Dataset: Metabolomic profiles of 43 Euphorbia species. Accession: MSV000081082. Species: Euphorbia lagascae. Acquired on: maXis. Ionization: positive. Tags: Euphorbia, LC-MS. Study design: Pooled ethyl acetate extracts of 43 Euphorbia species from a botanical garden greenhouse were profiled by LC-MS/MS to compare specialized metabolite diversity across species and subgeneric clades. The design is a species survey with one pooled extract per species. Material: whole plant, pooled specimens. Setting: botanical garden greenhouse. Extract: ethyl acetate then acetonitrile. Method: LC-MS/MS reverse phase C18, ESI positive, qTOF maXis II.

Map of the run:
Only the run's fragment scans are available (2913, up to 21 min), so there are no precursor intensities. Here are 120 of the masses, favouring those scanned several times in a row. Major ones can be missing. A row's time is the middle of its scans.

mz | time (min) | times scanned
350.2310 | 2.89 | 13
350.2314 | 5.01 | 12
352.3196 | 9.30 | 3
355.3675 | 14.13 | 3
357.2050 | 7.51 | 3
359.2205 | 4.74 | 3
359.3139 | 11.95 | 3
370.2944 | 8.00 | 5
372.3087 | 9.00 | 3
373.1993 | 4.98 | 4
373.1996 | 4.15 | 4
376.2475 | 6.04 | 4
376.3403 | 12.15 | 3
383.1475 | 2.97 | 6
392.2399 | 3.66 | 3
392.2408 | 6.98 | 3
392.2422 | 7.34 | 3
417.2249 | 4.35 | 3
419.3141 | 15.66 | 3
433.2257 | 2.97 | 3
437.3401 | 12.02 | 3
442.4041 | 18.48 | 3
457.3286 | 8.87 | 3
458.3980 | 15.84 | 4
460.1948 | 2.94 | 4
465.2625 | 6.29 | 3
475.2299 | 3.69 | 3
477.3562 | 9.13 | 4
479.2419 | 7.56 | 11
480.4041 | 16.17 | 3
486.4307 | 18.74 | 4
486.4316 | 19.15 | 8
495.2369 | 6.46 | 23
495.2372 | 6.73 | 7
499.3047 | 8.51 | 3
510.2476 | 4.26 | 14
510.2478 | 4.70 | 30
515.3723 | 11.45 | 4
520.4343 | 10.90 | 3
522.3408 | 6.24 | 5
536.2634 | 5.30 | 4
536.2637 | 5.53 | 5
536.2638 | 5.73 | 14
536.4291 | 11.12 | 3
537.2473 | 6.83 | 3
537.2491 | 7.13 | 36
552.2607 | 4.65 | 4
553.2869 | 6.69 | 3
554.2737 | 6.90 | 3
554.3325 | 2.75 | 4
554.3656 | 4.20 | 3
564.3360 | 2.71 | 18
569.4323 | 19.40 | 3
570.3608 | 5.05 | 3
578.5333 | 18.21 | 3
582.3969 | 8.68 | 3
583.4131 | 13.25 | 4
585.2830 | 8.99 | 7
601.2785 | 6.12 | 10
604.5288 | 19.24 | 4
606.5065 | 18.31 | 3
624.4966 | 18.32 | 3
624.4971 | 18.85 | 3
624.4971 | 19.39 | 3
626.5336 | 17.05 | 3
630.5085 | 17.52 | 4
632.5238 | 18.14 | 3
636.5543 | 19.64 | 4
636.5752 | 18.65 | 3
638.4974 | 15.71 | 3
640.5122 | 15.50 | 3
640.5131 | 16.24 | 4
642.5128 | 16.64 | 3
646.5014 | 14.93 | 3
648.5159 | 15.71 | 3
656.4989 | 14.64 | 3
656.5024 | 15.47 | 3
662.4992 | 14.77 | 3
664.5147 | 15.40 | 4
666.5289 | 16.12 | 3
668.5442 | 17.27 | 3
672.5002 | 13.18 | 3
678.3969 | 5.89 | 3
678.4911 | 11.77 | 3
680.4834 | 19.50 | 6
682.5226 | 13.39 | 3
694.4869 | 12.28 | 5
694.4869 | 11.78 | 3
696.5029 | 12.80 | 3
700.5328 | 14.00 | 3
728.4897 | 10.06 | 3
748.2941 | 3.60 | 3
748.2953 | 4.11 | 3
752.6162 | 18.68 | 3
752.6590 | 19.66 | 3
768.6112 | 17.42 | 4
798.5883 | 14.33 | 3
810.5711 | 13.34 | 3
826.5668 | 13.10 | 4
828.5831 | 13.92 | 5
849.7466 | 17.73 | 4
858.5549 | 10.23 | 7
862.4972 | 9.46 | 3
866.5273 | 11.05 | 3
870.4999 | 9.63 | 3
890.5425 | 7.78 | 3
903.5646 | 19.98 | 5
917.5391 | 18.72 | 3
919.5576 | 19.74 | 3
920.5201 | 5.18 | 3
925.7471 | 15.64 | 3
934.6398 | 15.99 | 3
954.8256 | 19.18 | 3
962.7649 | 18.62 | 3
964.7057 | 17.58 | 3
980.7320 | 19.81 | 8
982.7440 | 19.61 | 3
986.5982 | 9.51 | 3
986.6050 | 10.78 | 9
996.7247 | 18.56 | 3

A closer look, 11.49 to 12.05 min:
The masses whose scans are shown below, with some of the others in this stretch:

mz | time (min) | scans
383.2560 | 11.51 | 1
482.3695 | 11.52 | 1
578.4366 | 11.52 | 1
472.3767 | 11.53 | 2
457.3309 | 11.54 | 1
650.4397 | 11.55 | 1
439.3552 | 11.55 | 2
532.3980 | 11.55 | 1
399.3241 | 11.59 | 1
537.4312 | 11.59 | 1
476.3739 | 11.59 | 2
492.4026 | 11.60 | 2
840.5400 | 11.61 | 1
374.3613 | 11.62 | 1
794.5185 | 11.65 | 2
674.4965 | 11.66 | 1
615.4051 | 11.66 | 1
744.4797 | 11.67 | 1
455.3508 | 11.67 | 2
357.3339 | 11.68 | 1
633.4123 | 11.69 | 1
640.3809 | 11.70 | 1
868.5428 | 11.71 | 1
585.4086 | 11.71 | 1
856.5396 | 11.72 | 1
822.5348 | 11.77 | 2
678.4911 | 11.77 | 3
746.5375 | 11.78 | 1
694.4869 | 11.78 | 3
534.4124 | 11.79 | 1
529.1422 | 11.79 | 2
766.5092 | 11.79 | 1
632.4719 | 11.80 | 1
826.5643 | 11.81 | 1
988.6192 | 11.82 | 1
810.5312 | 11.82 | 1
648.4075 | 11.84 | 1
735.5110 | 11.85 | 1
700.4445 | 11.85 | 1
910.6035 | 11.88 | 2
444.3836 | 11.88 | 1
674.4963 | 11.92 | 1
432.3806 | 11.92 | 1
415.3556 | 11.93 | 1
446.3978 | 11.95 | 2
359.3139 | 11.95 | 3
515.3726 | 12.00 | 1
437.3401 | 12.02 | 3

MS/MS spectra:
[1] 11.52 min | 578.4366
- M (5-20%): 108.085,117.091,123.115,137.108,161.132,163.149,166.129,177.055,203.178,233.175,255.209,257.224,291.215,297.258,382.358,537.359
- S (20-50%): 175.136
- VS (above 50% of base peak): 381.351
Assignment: Low-mass fragments fit 123.115 C9H15+, 117.091 C6H13O2+.

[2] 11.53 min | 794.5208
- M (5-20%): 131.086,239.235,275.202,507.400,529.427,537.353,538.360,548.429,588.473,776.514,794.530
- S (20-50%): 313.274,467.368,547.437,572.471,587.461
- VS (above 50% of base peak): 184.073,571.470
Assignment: No annotation.

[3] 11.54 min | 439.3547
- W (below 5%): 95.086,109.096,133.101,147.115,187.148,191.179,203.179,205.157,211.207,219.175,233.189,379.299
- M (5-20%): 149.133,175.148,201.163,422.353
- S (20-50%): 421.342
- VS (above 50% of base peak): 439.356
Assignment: Composition C30H47O2+; not identified further.

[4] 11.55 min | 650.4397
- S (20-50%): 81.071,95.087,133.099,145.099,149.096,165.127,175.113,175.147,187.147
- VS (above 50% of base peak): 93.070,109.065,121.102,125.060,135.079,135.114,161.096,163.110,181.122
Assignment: Low-mass fragments fit 165.127 C11H17O+, 149.096 C10H13O+, 145.099 C11H13+.

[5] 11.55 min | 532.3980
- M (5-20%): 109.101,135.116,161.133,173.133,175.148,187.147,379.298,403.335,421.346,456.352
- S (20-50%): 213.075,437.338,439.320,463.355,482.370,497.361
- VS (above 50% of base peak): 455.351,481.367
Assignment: Likely formula C32H50O5 ([M+NH4]+, ion C32H54NO5+).

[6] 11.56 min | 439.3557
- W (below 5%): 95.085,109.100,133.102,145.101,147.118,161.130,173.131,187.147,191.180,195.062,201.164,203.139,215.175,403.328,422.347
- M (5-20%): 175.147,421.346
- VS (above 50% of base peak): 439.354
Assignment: Composition C30H47O2+; not identified further.

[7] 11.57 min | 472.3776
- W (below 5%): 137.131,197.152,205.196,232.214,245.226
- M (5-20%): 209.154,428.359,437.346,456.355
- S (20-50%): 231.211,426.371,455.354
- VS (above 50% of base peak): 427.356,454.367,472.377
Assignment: Best ion formula, uncertain: C30H50NO3+. This ion alone may not settle the call.

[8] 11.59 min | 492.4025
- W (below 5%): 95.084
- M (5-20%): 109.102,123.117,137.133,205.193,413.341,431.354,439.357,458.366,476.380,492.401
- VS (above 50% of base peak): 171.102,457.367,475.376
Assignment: Best ion formula, uncertain: C30H54NO4+. This ion alone may not settle the call. (p = 0.53).
Peak assignments:
  m/z 492.401 precursor
  m/z 475.376 C30H51O4+ (loss of NH3)
  m/z 457.367 C30H49O3+ (loss of H2O + NH3)
  m/z 205.193 C15H25+
  m/z 95.084 C7H11+

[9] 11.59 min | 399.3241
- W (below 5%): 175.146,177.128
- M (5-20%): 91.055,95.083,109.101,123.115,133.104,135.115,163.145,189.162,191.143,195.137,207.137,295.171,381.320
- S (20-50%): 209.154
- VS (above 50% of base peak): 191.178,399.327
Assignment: Low-mass fragments fit 123.115 C9H15+, 109.101 C8H13+.

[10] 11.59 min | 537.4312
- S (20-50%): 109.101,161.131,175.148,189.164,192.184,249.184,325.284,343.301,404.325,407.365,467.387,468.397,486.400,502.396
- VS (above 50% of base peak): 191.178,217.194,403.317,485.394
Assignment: Low-mass fragments fit 109.101 C8H13+.

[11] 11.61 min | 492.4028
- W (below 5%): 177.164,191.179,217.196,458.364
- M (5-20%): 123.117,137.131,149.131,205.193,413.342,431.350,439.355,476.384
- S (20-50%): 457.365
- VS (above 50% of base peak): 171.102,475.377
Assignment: Likely formula C30H50O4 ([M+NH4]+, ion C30H54NO4+). (p = 0.98).
Peak assignments:
  m/z 476.384 C30H52O4+•
  m/z 475.377 C30H51O4+ (loss of NH3)
  m/z 457.365 C30H49O3+ (loss of H2O + NH3)
  m/z 439.355 C30H47O2+ (loss of 2 H2O + NH3)
  m/z 431.350 C28H47O3+ (loss of C2H7NO)
  m/z 205.193 C15H25+
  m/z 137.131 C10H17+

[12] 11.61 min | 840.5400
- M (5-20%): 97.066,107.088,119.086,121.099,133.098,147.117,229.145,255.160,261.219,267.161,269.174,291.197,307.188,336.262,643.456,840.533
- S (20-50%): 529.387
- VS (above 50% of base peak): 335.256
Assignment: Unknown.

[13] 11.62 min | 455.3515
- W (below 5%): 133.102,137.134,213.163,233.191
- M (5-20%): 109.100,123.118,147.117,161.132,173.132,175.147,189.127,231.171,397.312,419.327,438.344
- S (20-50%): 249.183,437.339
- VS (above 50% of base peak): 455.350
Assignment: Likely formula C30H46O3 ([M+H]+, ion C30H47O3+). (p = 0.81).
Peak assignments:
  m/z 455.350 precursor
  m/z 437.339 C30H45O2+ (loss of H2O)
  m/z 419.327 C30H43O+ (loss of 2 H2O)
  m/z 249.183 C16H25O2+
  m/z 189.127 C13H17O+
  m/z 175.147 C13H19+
  m/z 109.100 C8H13+

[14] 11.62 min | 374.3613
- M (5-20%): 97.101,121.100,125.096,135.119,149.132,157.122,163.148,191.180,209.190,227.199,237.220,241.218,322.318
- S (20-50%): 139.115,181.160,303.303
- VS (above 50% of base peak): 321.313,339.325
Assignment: Candidate ion formulas, none certain: C22H48NO3+, score 0.62. Under C22H48NO3+: assigned product ions: 339.325 C22H43O2+, 321.313 C22H41O+, 303.303 C22H39+, 163.148 C12H19+, 125.096 C8H13O+, 97.101 C7H13+.

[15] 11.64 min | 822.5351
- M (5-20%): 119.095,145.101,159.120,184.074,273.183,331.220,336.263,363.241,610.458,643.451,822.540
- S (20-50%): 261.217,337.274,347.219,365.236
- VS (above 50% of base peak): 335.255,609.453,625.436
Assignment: Low-mass fragments fit 145.101 C11H13+.

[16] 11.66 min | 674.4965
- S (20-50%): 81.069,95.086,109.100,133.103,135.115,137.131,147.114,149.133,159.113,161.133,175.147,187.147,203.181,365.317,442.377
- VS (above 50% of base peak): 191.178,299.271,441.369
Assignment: Likely formula C40H64O7 ([M+NH4]+, ion C40H68NO7+). (p = 0.92).
Peak assignments:
  m/z 442.377 C30H50O2+•
  m/z 441.369 C30H49O2+
  m/z 365.317 C27H41+
  m/z 299.271 C22H35+
  m/z 191.178 C14H23+
  m/z 187.147 C14H19+
  m/z 175.147 C13H19+
  m/z 137.131 C10H17+
  m/z 109.100 C8H13+
  m/z 81.069 C6H9+

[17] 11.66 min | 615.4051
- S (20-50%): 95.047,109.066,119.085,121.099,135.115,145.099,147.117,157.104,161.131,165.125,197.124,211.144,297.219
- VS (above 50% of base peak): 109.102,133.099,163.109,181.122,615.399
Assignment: Low-mass fragments fit 119.085 C9H11+.

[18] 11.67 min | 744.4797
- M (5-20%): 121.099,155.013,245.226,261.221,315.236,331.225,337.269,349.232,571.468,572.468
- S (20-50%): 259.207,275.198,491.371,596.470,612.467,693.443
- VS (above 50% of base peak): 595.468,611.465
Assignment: Best ion formula, uncertain: C39H71NO10P+.

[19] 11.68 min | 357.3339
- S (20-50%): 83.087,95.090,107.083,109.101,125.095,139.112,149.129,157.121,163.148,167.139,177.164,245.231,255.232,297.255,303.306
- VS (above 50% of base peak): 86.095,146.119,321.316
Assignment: Low-mass fragments fit 109.101 C8H13+, 86.095 C5H12N+. Possible markers: 86.095 (leucine or isoleucine immonium).

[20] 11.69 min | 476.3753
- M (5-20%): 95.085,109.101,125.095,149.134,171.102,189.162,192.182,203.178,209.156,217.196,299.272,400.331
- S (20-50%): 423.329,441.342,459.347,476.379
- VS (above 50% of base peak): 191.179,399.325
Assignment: Losses from the precursor: NH3 to 459.347. Low-mass fragments fit 95.085 C7H11+.

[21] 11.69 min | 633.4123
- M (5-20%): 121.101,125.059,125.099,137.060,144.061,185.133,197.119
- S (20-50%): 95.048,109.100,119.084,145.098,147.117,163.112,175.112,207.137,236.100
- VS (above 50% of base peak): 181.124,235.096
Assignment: Low-mass fragments fit 125.059 C7H9O2+, 119.084 C9H11+, 109.100 C8H13+.

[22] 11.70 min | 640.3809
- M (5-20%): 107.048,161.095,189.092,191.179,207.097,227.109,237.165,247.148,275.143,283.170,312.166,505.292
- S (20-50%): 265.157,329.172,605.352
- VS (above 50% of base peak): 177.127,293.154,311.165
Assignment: Not annotated.

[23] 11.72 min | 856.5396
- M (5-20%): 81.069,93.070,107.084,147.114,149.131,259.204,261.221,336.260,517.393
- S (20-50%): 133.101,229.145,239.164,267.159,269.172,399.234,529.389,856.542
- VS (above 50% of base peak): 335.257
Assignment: Low-mass fragments fit 107.084 C8H11+, 93.070 C7H9+, 81.069 C6H9+.

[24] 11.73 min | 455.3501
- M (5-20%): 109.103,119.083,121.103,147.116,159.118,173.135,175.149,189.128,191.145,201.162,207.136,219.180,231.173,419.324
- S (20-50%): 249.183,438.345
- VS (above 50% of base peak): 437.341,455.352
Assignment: Not annotated.

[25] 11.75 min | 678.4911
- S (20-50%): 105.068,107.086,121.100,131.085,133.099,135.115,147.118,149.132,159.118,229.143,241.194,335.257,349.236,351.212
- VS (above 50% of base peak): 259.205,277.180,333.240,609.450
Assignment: Best ion formula, uncertain: C39H68NO8+. (p = 0.88).
Peak assignments:
  m/z 349.236 C21H33O4+
  m/z 335.257 C21H35O3+
  m/z 333.240 C21H33O3+
  m/z 277.180 C20H23N+•
  m/z 259.205 C18H27O+
  m/z 241.194 C18H25+
  m/z 229.143 C12H21O4+
  m/z 131.085 C10H11+
  m/z 107.086 C8H11+
  m/z 105.068 C8H9+

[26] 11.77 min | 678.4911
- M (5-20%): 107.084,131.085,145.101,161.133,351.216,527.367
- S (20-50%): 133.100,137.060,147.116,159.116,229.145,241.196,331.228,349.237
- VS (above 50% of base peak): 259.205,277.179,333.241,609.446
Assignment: Best ion formula, uncertain: C39H68NO8+. (p = 0.88).
Peak assignments:
  m/z 351.216 C23H29NO2+•
  m/z 349.237 C24H31NO+•
  m/z 333.241 C21H33O3+
  m/z 331.228 C24H29N+•
  m/z 277.179 C17H25O3+
  m/z 259.205 C18H27O+
  m/z 229.145 C15H19NO+•
  m/z 159.116 C12H15+
  m/z 131.085 C10H11+
  m/z 107.084 C8H11+

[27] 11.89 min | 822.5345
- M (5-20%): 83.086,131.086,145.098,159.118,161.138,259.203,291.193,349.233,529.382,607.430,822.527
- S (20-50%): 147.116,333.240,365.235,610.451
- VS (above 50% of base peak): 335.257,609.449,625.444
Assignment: No annotation.

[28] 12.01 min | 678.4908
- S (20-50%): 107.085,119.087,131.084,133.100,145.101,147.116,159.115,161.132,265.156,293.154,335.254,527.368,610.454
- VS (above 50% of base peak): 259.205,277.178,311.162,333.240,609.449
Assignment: Best ion formula, uncertain: C39H68NO8+. (p = 0.88).
Peak assignments:
  m/z 335.254 C21H35O3+
  m/z 333.240 C21H33O3+
  m/z 311.162 C20H23O3+
  m/z 277.178 C17H25O3+
  m/z 265.156 C19H21O+
  m/z 259.205 C18H27O+
  m/z 159.115 C12H15+
  m/z 145.101 C11H13+
  m/z 131.084 C10H11+
  m/z 107.085 C8H11+

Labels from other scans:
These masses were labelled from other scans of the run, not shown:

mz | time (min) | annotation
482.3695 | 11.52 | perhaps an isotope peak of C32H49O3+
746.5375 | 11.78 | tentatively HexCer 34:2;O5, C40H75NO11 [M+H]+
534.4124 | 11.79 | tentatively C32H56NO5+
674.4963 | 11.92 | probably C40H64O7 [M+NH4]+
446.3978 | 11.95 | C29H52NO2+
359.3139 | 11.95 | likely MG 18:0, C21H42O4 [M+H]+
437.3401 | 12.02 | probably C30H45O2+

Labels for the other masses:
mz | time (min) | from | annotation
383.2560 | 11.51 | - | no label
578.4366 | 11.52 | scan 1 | no label
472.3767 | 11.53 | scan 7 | tentatively C30H50NO3+
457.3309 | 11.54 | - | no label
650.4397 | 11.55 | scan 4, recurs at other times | no label (perhaps background, or a peak's tail)
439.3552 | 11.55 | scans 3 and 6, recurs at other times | probably C30H47O2+ (perhaps background, or a peak's tail)
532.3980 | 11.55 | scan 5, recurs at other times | probably C32H50O5 [M+NH4]+ (perhaps background, or a peak's tail)
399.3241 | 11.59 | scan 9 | no label
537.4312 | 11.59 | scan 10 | no label
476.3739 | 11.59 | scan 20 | no label
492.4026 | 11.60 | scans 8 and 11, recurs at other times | probably C30H50O4 [M+NH4]+ (perhaps background, or a peak's tail)
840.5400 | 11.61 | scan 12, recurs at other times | no label (perhaps background, or a peak's tail)
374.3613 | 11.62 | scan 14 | no label
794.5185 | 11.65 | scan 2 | no label
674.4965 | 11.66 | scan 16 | probably C40H64O7 [M+NH4]+
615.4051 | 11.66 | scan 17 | no label
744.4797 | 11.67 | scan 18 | tentatively C39H71NO10P+
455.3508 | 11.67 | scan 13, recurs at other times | probably C30H46O3 [M+H]+ (perhaps background, or a peak's tail)
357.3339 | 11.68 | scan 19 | no label
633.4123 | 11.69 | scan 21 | no label
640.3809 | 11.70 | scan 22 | no label
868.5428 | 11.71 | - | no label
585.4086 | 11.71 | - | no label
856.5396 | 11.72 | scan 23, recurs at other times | no label (perhaps background, or a peak's tail)
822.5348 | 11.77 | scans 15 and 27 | no label
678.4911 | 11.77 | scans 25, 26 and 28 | tentatively C39H68NO8+
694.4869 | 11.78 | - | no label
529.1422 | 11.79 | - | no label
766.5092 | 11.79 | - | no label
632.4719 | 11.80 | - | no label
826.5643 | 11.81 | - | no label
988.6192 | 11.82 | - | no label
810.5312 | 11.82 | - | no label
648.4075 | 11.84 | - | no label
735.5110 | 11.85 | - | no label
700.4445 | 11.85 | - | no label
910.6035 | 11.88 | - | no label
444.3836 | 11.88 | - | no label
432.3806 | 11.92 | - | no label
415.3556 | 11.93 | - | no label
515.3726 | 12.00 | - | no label